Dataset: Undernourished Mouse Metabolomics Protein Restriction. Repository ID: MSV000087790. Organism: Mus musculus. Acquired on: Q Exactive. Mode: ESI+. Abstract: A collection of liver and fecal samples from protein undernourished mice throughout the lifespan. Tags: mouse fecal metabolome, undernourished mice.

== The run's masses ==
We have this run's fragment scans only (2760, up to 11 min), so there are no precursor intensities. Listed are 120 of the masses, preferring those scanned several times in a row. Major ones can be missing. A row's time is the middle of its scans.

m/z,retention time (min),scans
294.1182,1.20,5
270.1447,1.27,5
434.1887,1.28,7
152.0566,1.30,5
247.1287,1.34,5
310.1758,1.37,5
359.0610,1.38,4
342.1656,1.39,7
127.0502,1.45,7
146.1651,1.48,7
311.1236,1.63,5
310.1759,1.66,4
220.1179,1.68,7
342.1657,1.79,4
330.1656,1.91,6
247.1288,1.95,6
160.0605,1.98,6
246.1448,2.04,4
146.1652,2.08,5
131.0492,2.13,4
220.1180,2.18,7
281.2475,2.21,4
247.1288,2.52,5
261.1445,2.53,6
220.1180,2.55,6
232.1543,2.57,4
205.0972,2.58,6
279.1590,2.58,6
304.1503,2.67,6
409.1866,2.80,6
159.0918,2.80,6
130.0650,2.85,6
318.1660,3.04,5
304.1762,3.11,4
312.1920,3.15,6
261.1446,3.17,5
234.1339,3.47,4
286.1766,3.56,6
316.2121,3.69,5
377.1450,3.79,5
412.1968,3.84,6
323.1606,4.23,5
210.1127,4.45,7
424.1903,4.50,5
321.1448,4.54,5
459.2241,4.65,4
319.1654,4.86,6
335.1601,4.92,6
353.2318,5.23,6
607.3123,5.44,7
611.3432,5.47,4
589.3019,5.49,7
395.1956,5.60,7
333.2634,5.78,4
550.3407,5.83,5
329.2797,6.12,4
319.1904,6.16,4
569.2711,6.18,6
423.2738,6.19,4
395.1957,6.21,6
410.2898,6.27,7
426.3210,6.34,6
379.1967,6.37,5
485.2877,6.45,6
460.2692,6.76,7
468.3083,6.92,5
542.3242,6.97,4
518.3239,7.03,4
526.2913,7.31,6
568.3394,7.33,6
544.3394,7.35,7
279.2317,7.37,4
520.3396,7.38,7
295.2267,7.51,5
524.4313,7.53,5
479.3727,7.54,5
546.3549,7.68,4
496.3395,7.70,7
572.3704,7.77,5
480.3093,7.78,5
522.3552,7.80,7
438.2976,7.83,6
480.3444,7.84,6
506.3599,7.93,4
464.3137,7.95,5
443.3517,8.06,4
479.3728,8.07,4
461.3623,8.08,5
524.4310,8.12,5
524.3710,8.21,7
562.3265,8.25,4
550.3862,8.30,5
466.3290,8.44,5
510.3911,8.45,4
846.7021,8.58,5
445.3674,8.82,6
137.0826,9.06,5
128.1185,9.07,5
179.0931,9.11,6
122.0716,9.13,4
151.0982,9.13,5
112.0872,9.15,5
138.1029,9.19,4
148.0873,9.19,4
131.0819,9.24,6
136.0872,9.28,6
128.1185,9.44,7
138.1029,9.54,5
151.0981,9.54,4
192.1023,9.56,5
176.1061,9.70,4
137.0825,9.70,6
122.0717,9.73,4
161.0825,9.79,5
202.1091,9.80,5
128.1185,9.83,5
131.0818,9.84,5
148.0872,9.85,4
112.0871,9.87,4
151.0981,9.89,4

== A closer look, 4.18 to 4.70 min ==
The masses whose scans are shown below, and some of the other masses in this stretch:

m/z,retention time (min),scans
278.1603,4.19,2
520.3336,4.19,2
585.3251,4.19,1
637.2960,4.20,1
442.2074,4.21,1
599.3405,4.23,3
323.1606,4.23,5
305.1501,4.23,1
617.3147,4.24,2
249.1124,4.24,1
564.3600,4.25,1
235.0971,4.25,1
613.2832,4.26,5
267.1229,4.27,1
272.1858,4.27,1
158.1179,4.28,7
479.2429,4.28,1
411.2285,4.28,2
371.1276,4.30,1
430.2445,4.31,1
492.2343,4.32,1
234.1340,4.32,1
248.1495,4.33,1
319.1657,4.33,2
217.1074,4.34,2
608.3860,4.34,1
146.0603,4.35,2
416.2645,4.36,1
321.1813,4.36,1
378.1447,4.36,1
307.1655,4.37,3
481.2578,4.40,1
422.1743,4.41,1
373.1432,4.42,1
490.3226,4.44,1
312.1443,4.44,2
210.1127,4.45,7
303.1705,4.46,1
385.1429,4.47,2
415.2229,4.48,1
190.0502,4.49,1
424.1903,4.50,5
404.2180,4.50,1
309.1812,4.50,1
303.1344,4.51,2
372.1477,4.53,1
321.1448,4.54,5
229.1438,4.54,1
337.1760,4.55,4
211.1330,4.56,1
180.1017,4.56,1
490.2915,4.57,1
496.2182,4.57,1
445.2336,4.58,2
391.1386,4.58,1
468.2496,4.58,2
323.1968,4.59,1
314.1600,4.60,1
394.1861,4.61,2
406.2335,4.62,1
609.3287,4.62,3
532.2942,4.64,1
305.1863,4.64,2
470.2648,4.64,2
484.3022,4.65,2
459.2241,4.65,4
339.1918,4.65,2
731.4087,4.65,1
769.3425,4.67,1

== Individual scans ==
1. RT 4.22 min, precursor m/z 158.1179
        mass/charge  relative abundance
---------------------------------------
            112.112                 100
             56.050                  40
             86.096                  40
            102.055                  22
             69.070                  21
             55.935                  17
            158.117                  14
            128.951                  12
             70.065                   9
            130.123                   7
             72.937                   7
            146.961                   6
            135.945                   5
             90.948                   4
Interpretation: Likely formula C8H15NO2 ([M+H]+, ion C8H16NO2+).
Peaks:
m/z 158.117 C8H16NO2+ precursor
m/z 130.123 C7H16NO+ (loss of CO)
m/z 112.112 C7H14N+ (loss of CH2O2)
m/z 102.055 C4H8NO2+ (loss of C4H8)
m/z 86.096 C5H12N+ (loss of C3H4O2)
m/z 70.065 C4H8N+ (loss of C4H8O2)
m/z 69.070 C5H9+ (loss of C3H7NO2)
m/z 56.050 C3H6N+ (loss of C5H10O2)
Ranked candidates for C8H15NO2 [M+H]+:
2-methyl-4-(2-methylpropyl)-1,3-oxazolidin-5-one, CC(C)CC1NC(C)OC1=O, p=8%
2-(ethenylamino)-4-methylpentanoic acid, C=CNC(CC(C)C)C(=O)O, p=5%
not listed, p=87%

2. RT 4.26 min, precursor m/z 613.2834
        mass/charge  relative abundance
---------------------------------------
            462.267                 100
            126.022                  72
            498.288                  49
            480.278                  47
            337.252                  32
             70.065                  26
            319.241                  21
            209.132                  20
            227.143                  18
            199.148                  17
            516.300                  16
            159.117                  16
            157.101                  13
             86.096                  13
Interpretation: The ion is C26H49N2O10S2+.
Peaks:
m/z 516.300 C26H46NO7S+ (loss of H3NO3S)
m/z 227.143 C16H19O+
m/z 199.148 C15H19+
m/z 159.117 C12H15+
m/z 157.101 C12H13+
m/z 126.022 C2H8NO3S+
m/z 86.096 C5H12N+
m/z 70.065 C4H8N+

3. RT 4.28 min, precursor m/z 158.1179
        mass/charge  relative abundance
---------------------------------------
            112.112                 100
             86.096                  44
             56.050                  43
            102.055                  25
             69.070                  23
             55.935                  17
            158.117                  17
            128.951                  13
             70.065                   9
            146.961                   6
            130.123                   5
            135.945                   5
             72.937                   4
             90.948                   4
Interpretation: Likely formula C8H15NO2 ([M+H]+, ion C8H16NO2+).
Peaks:
m/z 158.117 C8H16NO2+ precursor
m/z 130.123 C7H16NO+ (loss of CO)
m/z 112.112 C7H14N+ (loss of CH2O2)
m/z 102.055 C4H8NO2+ (loss of C4H8)
m/z 86.096 C5H12N+ (loss of C3H4O2)
m/z 70.065 C4H8N+ (loss of C4H8O2)
m/z 69.070 C5H9+ (loss of C3H7NO2)
m/z 56.050 C3H6N+ (loss of C5H10O2)
Ranked candidates for C8H15NO2 [M+H]+:
2-methyl-4-(2-methylpropyl)-1,3-oxazolidin-5-one, CC(C)CC1NC(C)OC1=O, p=8%
2-(ethenylamino)-4-methylpentanoic acid, C=CNC(CC(C)C)C(=O)O, p=5%
not listed, p=87%

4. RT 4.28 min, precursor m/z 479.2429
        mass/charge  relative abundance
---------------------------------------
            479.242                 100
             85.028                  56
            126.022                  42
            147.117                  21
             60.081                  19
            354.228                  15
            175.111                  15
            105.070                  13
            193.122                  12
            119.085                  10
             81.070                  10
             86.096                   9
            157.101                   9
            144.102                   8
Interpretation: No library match. Formula candidates: C21H39N2O8S+ 0.14. Fragments with one fitting formula: 157.101 C12H13+, 147.117 C11H15+, 144.102 C7H14NO2+, 119.085 C9H11+, 105.070 C8H9+, 86.096 C5H12N+, 85.028 C4H5O2+, 81.070 C6H9+, 60.081 C3H10N+. Possible markers: 86.096 (leucine or isoleucine immonium), 85.028 (the acylcarnitine marker).

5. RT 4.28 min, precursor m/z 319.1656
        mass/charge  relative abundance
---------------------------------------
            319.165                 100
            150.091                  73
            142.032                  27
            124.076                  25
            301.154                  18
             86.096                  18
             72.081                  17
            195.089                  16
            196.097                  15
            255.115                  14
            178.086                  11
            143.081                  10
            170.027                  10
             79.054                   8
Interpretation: Ion formula probably C17H23N2O4+. A better scan would help confirm this.
Peaks:
m/z 319.165 C17H23N2O4+ precursor
m/z 301.154 C17H21N2O3+ (loss of H2O)
m/z 196.097 C10H14NO3+ (loss of C7H9NO)
m/z 195.089 C10H13NO3+•
m/z 178.086 C10H12NO2+ (loss of C7H11NO2)
m/z 150.091 C9H12NO+ (loss of C8H11NO3)
m/z 143.081 C6H11N2O2+ (loss of C11H12O2)
m/z 124.076 C7H10NO+ (loss of C10H13NO3)
m/z 86.096 C5H12N+
m/z 79.054 C6H7+
m/z 72.081 C4H10N+
Ranked candidates for C17H22N2O4 [M+H]+:
CCc1c(Cc2[nH]c(C(=O)O)c(C)c2CC)[nH]c(C(=O)O)c1C, p=15%
not listed, p=85%

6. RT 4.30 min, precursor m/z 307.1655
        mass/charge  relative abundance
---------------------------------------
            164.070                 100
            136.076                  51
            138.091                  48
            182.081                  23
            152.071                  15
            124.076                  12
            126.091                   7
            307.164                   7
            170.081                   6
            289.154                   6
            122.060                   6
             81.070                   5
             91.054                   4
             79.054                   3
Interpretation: Ion formula probably C16H23N2O4+.
Peaks:
m/z 307.164 C16H23N2O4+ precursor
m/z 289.154 C16H21N2O3+ (loss of H2O)
m/z 182.081 C9H12NO3+ (loss of C7H11NO)
m/z 170.081 C8H12NO3+ (loss of C8H11NO)
m/z 164.070 C9H10NO2+ (loss of C7H13NO2)
m/z 152.071 C8H10NO2+ (loss of C8H13NO2)
m/z 138.091 C8H12NO+ (loss of C8H11NO3)
m/z 136.076 C8H10NO+ (loss of C8H13NO3)
m/z 126.091 C7H12NO+ (loss of C9H11NO3)
m/z 124.076 C7H10NO+ (loss of C9H13NO3)
m/z 122.060 C7H8NO+ (loss of C9H15NO3)
m/z 81.070 C6H9+

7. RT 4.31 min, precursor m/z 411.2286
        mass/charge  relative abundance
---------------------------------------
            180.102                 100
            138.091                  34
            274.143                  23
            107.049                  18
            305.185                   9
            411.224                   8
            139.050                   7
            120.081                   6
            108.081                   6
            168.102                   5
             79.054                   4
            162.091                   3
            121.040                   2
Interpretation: Likely formula C24H30N2O4 ([M+H]+, ion C24H31N2O4+).
Peaks:
m/z 411.224 C24H31N2O4+ precursor
m/z 305.185 C17H25N2O3+ (loss of C7H6O)
m/z 274.143 C16H20NO3+ (loss of C8H11NO)
m/z 180.102 C10H14NO2+
m/z 168.102 C9H14NO2+
m/z 139.050 C6H7N2O2+
m/z 138.091 C8H12NO+
m/z 120.081 C8H10N+
m/z 108.081 C7H10N+
m/z 107.049 C7H7O+

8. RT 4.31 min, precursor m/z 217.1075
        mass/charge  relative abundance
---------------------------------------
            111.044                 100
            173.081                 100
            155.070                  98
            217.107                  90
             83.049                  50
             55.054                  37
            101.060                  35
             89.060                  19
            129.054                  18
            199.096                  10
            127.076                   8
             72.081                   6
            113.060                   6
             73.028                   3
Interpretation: Likely formula C10H16O5 ([M+H]+, ion C10H17O5+).
Peaks:
m/z 217.107 C10H17O5+ precursor
m/z 199.096 C10H15O4+ (loss of H2O)
m/z 173.081 C8H13O4+ (loss of C2H4O)
m/z 155.070 C8H11O3+ (loss of C2H6O2)
m/z 129.054 C6H9O3+ (loss of C4H8O2)
m/z 127.076 C7H11O2+ (loss of C3H6O3)
m/z 113.060 C6H9O2+ (loss of C4H8O3)
m/z 111.044 C6H7O2+ (loss of C4H10O3)
m/z 101.060 C5H9O2+ (loss of C5H8O3)
m/z 89.060 C4H9O2+ (loss of C6H8O3)
m/z 83.049 C5H7O+ (loss of C5H10O4)
m/z 55.054 C4H7+ (loss of C6H10O5)

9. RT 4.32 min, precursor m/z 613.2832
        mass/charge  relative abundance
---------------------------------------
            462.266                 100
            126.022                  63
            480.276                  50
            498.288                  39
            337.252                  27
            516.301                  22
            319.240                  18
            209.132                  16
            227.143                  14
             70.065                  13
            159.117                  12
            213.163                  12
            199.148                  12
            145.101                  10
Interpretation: The ion is C26H49N2O10S2+.
Peaks:
m/z 319.240 C16H35N2O2S+
m/z 227.143 C16H19O+
m/z 213.163 C16H21+
m/z 199.148 C15H19+
m/z 159.117 C12H15+
m/z 145.101 C11H13+
m/z 126.022 C2H8NO3S+
m/z 70.065 C4H8N+

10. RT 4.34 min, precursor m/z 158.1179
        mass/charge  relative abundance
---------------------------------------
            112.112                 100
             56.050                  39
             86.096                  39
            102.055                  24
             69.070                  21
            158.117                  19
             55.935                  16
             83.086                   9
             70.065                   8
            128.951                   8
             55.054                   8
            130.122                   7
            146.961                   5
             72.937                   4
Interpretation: Likely formula C8H15NO2 ([M+H]+, ion C8H16NO2+).
Peaks:
m/z 158.117 C8H16NO2+ precursor
m/z 130.122 C7H16NO+ (loss of CO)
m/z 112.112 C7H14N+ (loss of CH2O2)
m/z 102.055 C4H8NO2+ (loss of C4H8)
m/z 86.096 C5H12N+ (loss of C3H4O2)
m/z 83.086 C6H11+ (loss of C2H5NO2)
m/z 70.065 C4H8N+ (loss of C4H8O2)
m/z 69.070 C5H9+ (loss of C3H7NO2)
m/z 56.050 C3H6N+ (loss of C5H10O2)
m/z 55.054 C4H7+ (loss of C4H9NO2)
Ranked candidates for C8H15NO2 [M+H]+:
2-(ethenylamino)-4-methylpentanoic acid, C=CNC(CC(C)C)C(=O)O, p=12%
2-methyl-4-(2-methylpropyl)-1,3-oxazolidin-5-one, CC(C)CC1NC(C)OC1=O, p=4%
not listed, p=84%

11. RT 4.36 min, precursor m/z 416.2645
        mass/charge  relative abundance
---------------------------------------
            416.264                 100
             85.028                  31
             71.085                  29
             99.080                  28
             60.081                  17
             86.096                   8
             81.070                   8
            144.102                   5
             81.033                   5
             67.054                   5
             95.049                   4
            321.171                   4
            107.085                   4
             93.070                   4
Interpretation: Tentatively the lipid CAR 14:2;O3 (C21H37NO7, [M+H]+).
Peaks:
m/z 416.264 C21H38NO7+ precursor
m/z 144.102 C7H14NO2+
m/z 107.085 C8H11+
m/z 99.080 C6H11O+
m/z 95.049 C6H7O+
m/z 93.070 C7H9+
m/z 86.096 C5H12N+
m/z 85.028 C4H5O2+
m/z 81.070 C6H9+
m/z 81.033 C5H5O+
m/z 71.085 C5H11+
m/z 67.054 C5H7+
m/z 60.081 C3H10N+

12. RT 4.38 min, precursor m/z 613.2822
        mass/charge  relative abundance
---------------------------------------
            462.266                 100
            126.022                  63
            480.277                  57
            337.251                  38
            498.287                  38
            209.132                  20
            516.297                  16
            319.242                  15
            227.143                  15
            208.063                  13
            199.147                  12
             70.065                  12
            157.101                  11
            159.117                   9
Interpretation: The ion is C26H49N2O10S2+. Class: Steroids and steroid derivatives.
Peaks:
m/z 516.297 C26H46NO7S+ (loss of H3NO3S)
m/z 227.143 C16H19O+
m/z 208.063 C7H14NO4S+
m/z 199.147 C15H19+
m/z 159.117 C12H15+
m/z 157.101 C12H13+
m/z 126.022 C2H8NO3S+
m/z 70.065 C4H8N+

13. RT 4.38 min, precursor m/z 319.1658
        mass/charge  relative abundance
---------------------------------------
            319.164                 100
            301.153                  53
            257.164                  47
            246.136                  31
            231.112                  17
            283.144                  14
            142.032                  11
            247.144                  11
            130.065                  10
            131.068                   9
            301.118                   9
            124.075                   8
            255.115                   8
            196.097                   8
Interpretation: Ion formula probably C17H23N2O4+.
Peaks:
m/z 319.164 C17H23N2O4+ precursor
m/z 283.144 C17H19N2O2+ (loss of 2 H2O)
m/z 257.164 C16H21N2O+ (loss of CH2O3)
m/z 247.144 C14H19N2O2+ (loss of C3H4O2)
m/z 246.136 C14H18N2O2+•
m/z 231.112 C13H15N2O2+ (loss of C4H8O2)
m/z 196.097 C10H14NO3+ (loss of C7H9NO)
m/z 130.065 C9H8N+ (loss of C8H15NO4)
m/z 124.075 C7H10NO+ (loss of C10H13NO3)

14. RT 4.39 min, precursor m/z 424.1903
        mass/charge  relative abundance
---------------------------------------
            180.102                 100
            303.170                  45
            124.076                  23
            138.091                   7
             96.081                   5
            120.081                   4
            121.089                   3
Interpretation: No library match. Formula candidates: C20H30N3O5S+ 0.36. Fragments with one fitting formula: 138.091 C8H12NO+, 124.076 C7H10NO+.

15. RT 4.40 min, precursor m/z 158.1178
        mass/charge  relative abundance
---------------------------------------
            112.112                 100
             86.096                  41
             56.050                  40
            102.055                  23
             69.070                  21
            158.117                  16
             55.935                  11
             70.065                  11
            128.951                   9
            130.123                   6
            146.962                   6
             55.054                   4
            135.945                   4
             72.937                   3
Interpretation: Likely formula C8H15NO2 ([M+H]+, ion C8H16NO2+).
Peaks:
m/z 158.117 C8H16NO2+ precursor
m/z 130.123 C7H16NO+ (loss of CO)
m/z 112.112 C7H14N+ (loss of CH2O2)
m/z 102.055 C4H8NO2+ (loss of C4H8)
m/z 86.096 C5H12N+ (loss of C3H4O2)
m/z 70.065 C4H8N+ (loss of C4H8O2)
m/z 69.070 C5H9+ (loss of C3H7NO2)
m/z 56.050 C3H6N+ (loss of C5H10O2)
m/z 55.054 C4H7+ (loss of C4H9NO2)
Ranked candidates for C8H15NO2 [M+H]+:
2-methyl-4-(2-methylpropyl)-1,3-oxazolidin-5-one, CC(C)CC1NC(C)OC1=O, p=8%
2-(ethenylamino)-4-methylpentanoic acid, C=CNC(CC(C)C)C(=O)O, p=5%
not listed, p=87%

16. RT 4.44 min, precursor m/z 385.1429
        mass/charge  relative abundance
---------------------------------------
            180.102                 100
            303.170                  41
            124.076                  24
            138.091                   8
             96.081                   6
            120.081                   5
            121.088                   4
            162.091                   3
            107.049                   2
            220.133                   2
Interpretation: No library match. Formula candidates: C17H25N2O6S+ 0.75. Top candidate: [M+H]+ of C17H24N2O6S. Under C17H25N2O6S+: assigned ions: 303.170 C17H23N2O3+, 180.102 C10H14NO2+, 138.091 C8H12NO+, 124.076 C7H10NO+, 120.081 C8H10N+, 96.081 C6H10N+.

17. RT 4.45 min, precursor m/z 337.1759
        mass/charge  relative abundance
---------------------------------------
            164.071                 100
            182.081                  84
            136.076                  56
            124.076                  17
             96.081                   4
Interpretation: Ion formula probably C17H25N2O5+. Another ion of the same compound would help confirm this.
Peaks:
m/z 182.081 C9H12NO3+ (loss of C8H13NO2)
m/z 164.071 C9H10NO2+ (loss of C8H15NO3)
m/z 136.076 C8H10NO+
m/z 124.076 C7H10NO+

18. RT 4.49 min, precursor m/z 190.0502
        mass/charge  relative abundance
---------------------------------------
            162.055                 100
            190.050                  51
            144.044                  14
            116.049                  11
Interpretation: [M+H]+ of C10H7NO3, probably Kynurenic acid, O=C(O)c1cc(=O)c2ccccc2[nH]1.
Peaks:
m/z 190.050 C10H8NO3+ precursor
m/z 162.055 C9H8NO2+ (loss of CO)
m/z 144.044 C9H6NO+ (loss of CH2O2)
m/z 116.049 C8H6N+ (loss of C2H2O3)
Ranked candidates for C10H7NO3 [M+H]+:
Kynurenic acid, O=C(O)c1cc(=O)c2ccccc2[nH]1, p=79%
8-hydroxy-2-quinolinecarboxylic acid, O=C(O)c1ccc2cccc(O)c2n1, p=5%
not listed, p=16%

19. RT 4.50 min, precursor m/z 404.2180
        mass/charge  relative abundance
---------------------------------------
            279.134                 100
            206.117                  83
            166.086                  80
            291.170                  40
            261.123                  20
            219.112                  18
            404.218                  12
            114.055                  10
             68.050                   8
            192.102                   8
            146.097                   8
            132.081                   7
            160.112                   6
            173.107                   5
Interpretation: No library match. Formula candidates: C21H30N3O5+ 0.76. Top candidate: [M+H]+ of C21H29N3O5. Under C21H30N3O5+: fragments: 291.170 C16H23N2O3+, 279.134 C14H19N2O4+, 261.123 C14H17N2O3+, 219.112 C12H15N2O2+, 206.117 C12H16NO2+, 192.102 C11H14NO2+, 173.107 C11H13N2+, 166.086 C9H12NO2+, 160.112 C11H14N+, 146.097 C10H12N+, 132.081 C9H10N+, 114.055 C5H8NO2+, 68.050 C4H6N+.

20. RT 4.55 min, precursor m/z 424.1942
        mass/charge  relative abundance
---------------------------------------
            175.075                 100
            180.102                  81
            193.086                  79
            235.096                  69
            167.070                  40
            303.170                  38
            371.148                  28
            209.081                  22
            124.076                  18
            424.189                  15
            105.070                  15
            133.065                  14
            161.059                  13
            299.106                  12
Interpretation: The ion is C21H30NO8+.
Peaks:
m/z 371.148 C21H23O6+ (loss of 2 H2O + NH3)
m/z 235.096 C13H15O4+ (loss of C8H15NO4)
m/z 209.081 C11H13O4+
m/z 193.086 C11H13O3+
m/z 180.102 C10H14NO2+
m/z 175.075 C11H11O2+
m/z 167.070 C9H11O3+
m/z 161.059 C10H9O2+
m/z 133.065 C9H9O+
m/z 105.070 C8H9+

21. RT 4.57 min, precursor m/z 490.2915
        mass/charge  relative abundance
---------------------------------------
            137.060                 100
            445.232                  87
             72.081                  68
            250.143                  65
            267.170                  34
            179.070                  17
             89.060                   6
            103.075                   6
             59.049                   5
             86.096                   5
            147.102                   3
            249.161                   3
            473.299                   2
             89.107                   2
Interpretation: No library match. Formula candidates: C26H40N3O6+ 0.17. Losses from the precursor: C2H7N to 445.232. Fragments with one fitting formula: 137.060 C8H9O2+, 103.075 C5H11O2+, 89.060 C4H9O2+, 72.081 C4H10N+, 59.049 C3H7O+.

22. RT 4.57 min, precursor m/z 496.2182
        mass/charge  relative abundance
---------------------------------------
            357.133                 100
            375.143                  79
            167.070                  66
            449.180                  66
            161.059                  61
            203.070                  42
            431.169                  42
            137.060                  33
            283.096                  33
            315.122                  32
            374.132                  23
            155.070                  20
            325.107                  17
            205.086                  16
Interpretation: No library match. Formula: undetermined. Fragments with one fitting formula: 167.070 C9H11O3+, 155.070 C8H11O3+, 137.060 C8H9O2+.

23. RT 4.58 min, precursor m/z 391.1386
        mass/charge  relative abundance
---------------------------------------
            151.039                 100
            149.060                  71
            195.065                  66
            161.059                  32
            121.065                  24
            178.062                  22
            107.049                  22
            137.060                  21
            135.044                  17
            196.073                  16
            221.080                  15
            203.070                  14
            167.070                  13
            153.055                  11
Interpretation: Likely formula C20H22O8 ([M+H]+, ion C20H23O8+).
Peaks:
m/z 221.080 C12H13O4+ (loss of C8H10O4)
m/z 203.070 C12H11O3+ (loss of C8H12O5)
m/z 196.073 C10H12O4+•
m/z 195.065 C10H11O4+ (loss of C10H12O4)
m/z 178.062 C10H10O3+•
m/z 167.070 C9H11O3+
m/z 161.059 C10H9O2+
m/z 153.055 C8H9O3+
m/z 151.039 C8H7O3+
m/z 149.060 C9H9O2+
m/z 137.060 C8H9O2+
m/z 135.044 C8H7O2+
m/z 121.065 C8H9O+
m/z 107.049 C7H7O+

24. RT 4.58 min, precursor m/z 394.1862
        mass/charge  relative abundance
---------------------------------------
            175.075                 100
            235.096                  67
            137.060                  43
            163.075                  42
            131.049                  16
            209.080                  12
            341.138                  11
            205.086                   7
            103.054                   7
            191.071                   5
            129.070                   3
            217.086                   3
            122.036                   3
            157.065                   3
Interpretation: Likely formula C20H24O7 ([M+NH4]+, ion C20H28NO7+).
Peaks:
m/z 341.138 C20H21O5+ (loss of 2 H2O + NH3)
m/z 235.096 C13H15O4+ (loss of C7H13NO3)
m/z 209.080 C11H13O4+ (loss of C9H15NO3)
m/z 205.086 C12H13O3+ (loss of C8H15NO4)
m/z 191.071 C11H11O3+
m/z 175.075 C11H11O2+
m/z 163.075 C10H11O2+
m/z 137.060 C8H9O2+
m/z 131.049 C9H7O+
m/z 103.054 C8H7+

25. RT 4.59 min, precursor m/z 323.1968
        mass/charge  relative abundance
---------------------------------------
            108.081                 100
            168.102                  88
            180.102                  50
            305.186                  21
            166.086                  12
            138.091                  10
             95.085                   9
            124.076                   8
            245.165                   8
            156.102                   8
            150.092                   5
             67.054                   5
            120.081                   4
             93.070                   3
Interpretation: Ion formula probably C17H27N2O4+.
Peaks:
m/z 305.186 C17H25N2O3+ (loss of H2O)
m/z 245.165 C15H21N2O+ (loss of C2H6O3)
m/z 180.102 C10H14NO2+ (loss of C7H13NO2)
m/z 168.102 C9H14NO2+ (loss of C8H13NO2)
m/z 166.086 C9H12NO2+ (loss of C8H15NO2)
m/z 156.102 C8H14NO2+ (loss of C9H13NO2)
m/z 150.092 C9H12NO+ (loss of C8H15NO3)
m/z 138.091 C8H12NO+ (loss of C9H15NO3)
m/z 124.076 C7H10NO+ (loss of C10H17NO3)
m/z 120.081 C8H10N+
m/z 108.081 C7H10N+
m/z 95.085 C7H11+
m/z 67.054 C5H7+

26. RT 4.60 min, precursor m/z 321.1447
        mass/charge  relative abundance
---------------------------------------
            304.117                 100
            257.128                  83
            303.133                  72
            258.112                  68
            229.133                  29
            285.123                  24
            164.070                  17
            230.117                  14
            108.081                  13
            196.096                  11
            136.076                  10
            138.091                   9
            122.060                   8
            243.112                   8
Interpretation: The ion is C16H21N2O5+.
Peaks:
m/z 304.117 C16H18NO5+ (loss of NH3)
m/z 303.133 C16H19N2O4+ (loss of H2O)
m/z 285.123 C16H17N2O3+ (loss of 2 H2O)
m/z 258.112 C15H16NO3+ (loss of CH5NO2)
m/z 257.128 C15H17N2O2+ (loss of CH2O2 + H2O)
m/z 243.112 C14H15N2O2+ (loss of C2H6O3)
m/z 230.117 C14H16NO2+ (loss of C2H5NO3)
m/z 229.133 C14H17N2O+ (loss of C2H4O4)
m/z 196.096 C10H14NO3+ (loss of C6H7NO2)
m/z 164.070 C9H10NO2+ (loss of C7H11NO3)
m/z 138.091 C8H12NO+ (loss of C8H9NO4)
m/z 136.076 C8H10NO+ (loss of C8H11NO4)
m/z 122.060 C7H8NO+ (loss of C9H13NO4)
m/z 108.081 C7H10N+

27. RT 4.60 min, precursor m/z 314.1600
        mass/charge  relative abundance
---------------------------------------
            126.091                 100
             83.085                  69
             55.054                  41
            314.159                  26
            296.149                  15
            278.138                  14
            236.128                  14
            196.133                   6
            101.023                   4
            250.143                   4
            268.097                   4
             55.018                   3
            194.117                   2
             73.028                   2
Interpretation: The ion is C15H24NO6+.
Peaks:
m/z 314.159 C15H24NO6+ precursor
m/z 296.149 C15H22NO5+ (loss of H2O)
m/z 278.138 C15H20NO4+ (loss of 2 H2O)
m/z 236.128 C13H18NO3+ (loss of C2H6O3)
m/z 196.133 C11H18NO2+ (loss of C4H6O4)
m/z 126.091 C7H12NO+ (loss of C8H12O5)
m/z 101.023 C4H5O3+
m/z 83.085 C6H11+
m/z 55.054 C4H7+

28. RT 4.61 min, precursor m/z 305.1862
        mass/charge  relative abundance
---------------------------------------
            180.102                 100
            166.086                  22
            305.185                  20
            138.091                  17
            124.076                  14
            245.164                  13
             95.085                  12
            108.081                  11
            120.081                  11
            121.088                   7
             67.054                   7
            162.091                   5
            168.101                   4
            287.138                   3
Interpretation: The ion is C17H25N2O3+.
Peaks:
m/z 305.185 C17H25N2O3+ precursor
m/z 245.164 C15H21N2O+ (loss of C2H4O2)
m/z 180.102 C10H14NO2+ (loss of C7H11NO)
m/z 166.086 C9H12NO2+ (loss of C8H13NO)
m/z 162.091 C10H12NO+ (loss of C7H13NO2)
m/z 138.091 C8H12NO+ (loss of C9H13NO2)
m/z 124.076 C7H10NO+ (loss of C10H15NO2)
m/z 120.081 C8H10N+ (loss of C9H15NO3)
m/z 108.081 C7H10N+ (loss of C10H15NO3)
m/z 95.085 C7H11+
m/z 67.054 C5H7+

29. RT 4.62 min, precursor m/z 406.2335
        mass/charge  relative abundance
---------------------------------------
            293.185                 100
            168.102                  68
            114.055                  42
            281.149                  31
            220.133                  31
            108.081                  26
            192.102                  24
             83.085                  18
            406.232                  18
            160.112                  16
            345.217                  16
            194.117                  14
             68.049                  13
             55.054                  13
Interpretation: Likely formula C21H31N3O5 ([M+H]+, ion C21H32N3O5+).
Peaks:
m/z 406.232 C21H32N3O5+ precursor
m/z 345.217 C20H29N2O3+ (loss of CH3NO2)
m/z 293.185 C16H25N2O3+ (loss of C5H7NO2)
m/z 281.149 C14H21N2O4+ (loss of C7H11NO)
m/z 220.133 C13H18NO2+ (loss of C8H14N2O3)
m/z 194.117 C11H16NO2+
m/z 192.102 C11H14NO2+
m/z 168.102 C9H14NO2+
m/z 160.112 C11H14N+
m/z 114.055 C5H8NO2+
m/z 108.081 C7H10N+
m/z 83.085 C6H11+
m/z 68.049 C4H6N+
m/z 55.054 C4H7+

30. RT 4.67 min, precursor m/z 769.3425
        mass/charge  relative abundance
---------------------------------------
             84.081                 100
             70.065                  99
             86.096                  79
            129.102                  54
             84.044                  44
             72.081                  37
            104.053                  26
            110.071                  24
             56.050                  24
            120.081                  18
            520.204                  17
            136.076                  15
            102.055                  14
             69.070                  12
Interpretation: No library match. Formula: undetermined. Fragments with one fitting formula: 136.076 C8H10NO+, 129.102 C6H13N2O+, 120.081 C8H10N+, 110.071 C5H8N3+, 102.055 C4H8NO2+, 86.096 C5H12N+, 84.081 C5H10N+, 84.044 C4H6NO+, 72.081 C4H10N+, 70.065 C4H8N+, 69.070 C5H9+, 56.050 C3H6N+. Possible markers: 136.076 (tyrosine immonium), 120.081 (phenylalanine immonium), 110.071 (histidine immonium).

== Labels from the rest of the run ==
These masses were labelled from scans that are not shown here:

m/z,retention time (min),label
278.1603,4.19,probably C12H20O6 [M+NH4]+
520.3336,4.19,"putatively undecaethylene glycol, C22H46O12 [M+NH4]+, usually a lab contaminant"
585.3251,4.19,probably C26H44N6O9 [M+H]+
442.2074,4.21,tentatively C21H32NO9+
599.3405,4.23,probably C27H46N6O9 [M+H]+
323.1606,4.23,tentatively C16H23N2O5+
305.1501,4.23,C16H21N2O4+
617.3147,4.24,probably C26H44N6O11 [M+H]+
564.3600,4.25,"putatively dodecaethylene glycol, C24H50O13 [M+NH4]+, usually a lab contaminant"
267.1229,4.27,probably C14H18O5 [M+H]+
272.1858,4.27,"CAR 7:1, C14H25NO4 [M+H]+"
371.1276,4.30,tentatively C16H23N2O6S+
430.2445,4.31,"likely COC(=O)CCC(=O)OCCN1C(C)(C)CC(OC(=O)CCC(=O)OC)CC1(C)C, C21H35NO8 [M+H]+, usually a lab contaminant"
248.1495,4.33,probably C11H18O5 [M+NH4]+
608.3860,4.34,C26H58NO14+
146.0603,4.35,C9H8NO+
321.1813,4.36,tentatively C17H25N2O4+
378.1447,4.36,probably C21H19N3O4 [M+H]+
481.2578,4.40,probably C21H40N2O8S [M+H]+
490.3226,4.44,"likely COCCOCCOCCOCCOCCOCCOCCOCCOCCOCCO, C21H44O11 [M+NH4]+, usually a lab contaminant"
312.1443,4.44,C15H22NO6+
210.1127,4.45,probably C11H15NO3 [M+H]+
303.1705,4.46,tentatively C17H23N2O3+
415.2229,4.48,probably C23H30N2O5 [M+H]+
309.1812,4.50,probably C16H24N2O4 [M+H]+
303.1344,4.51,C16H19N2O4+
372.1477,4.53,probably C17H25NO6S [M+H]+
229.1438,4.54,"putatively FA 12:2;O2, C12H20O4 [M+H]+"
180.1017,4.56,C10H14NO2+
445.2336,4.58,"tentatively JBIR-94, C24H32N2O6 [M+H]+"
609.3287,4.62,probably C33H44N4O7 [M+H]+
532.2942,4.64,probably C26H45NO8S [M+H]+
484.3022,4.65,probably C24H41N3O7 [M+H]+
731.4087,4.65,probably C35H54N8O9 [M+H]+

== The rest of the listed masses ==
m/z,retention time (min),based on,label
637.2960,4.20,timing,probably [M+K]+ of the molecule that gives 599.3405 (C27H46N6O9)
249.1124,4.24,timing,probably [M+H-H2O]+ of the molecule that gives 267.1229 (C14H18O5)
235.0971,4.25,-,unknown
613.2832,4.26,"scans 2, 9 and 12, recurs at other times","C26H49N2O10S2+ (perhaps background, or a peak's tail)"
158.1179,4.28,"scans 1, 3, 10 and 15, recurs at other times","probably C8H15NO2 [M+H]+ (perhaps background, or a peak's tail)"
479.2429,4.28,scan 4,unknown
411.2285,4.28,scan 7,probably C24H30N2O4 [M+H]+
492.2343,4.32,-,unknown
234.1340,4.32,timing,probably [M+NH4]+ of the molecule that gives 217.1074 (C10H16O5)
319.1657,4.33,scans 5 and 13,tentatively C17H23N2O4+
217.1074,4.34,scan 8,probably C10H16O5 [M+H]+
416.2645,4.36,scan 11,"tentatively CAR 14:2;O3, C21H37NO7 [M+H]+"
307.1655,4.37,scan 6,tentatively C16H23N2O4+
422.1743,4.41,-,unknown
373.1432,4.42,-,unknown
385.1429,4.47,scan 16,unknown
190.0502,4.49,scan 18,"likely Kynurenic acid, C10H7NO3 [M+H]+"
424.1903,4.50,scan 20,C21H30NO8+
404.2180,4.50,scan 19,unknown
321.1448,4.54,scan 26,C16H21N2O5+
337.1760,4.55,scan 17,tentatively C17H25N2O5+
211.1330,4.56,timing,probably [M+H-H2O]+ of the molecule that gives 229.1438 (putatively FA 12:2;O2)
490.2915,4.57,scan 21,unknown
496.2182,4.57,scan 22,unknown
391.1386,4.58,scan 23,probably C20H22O8 [M+H]+
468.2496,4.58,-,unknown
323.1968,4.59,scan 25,tentatively C17H27N2O4+
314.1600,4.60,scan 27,C15H24NO6+
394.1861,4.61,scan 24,probably C20H24O7 [M+NH4]+
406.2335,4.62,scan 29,probably C21H31N3O5 [M+H]+
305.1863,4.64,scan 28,C17H25N2O3+
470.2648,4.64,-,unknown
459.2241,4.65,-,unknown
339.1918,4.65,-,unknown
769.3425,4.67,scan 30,unknown

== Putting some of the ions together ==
- At 4.23 min, 2 masses probably come from one molecule, C27H46N6O9: 599.3405 [M+H]+ and 637.2960 [M+K]+.
- At 4.27 min, 2 masses probably come from one molecule, C14H18O5: 267.1229 [M+H]+ and 249.1124 [M+H-H2O]+.
- At 4.34 min, 2 masses probably come from one molecule, C10H16O5: 217.1074 [M+H]+ and 234.1340 [M+NH4]+.
- At 4.54 min, 2 masses probably come from one molecule, putatively FA 12:2;O2 (C12H20O4): 229.1438 [M+H]+ and 211.1330 [M+H-H2O]+.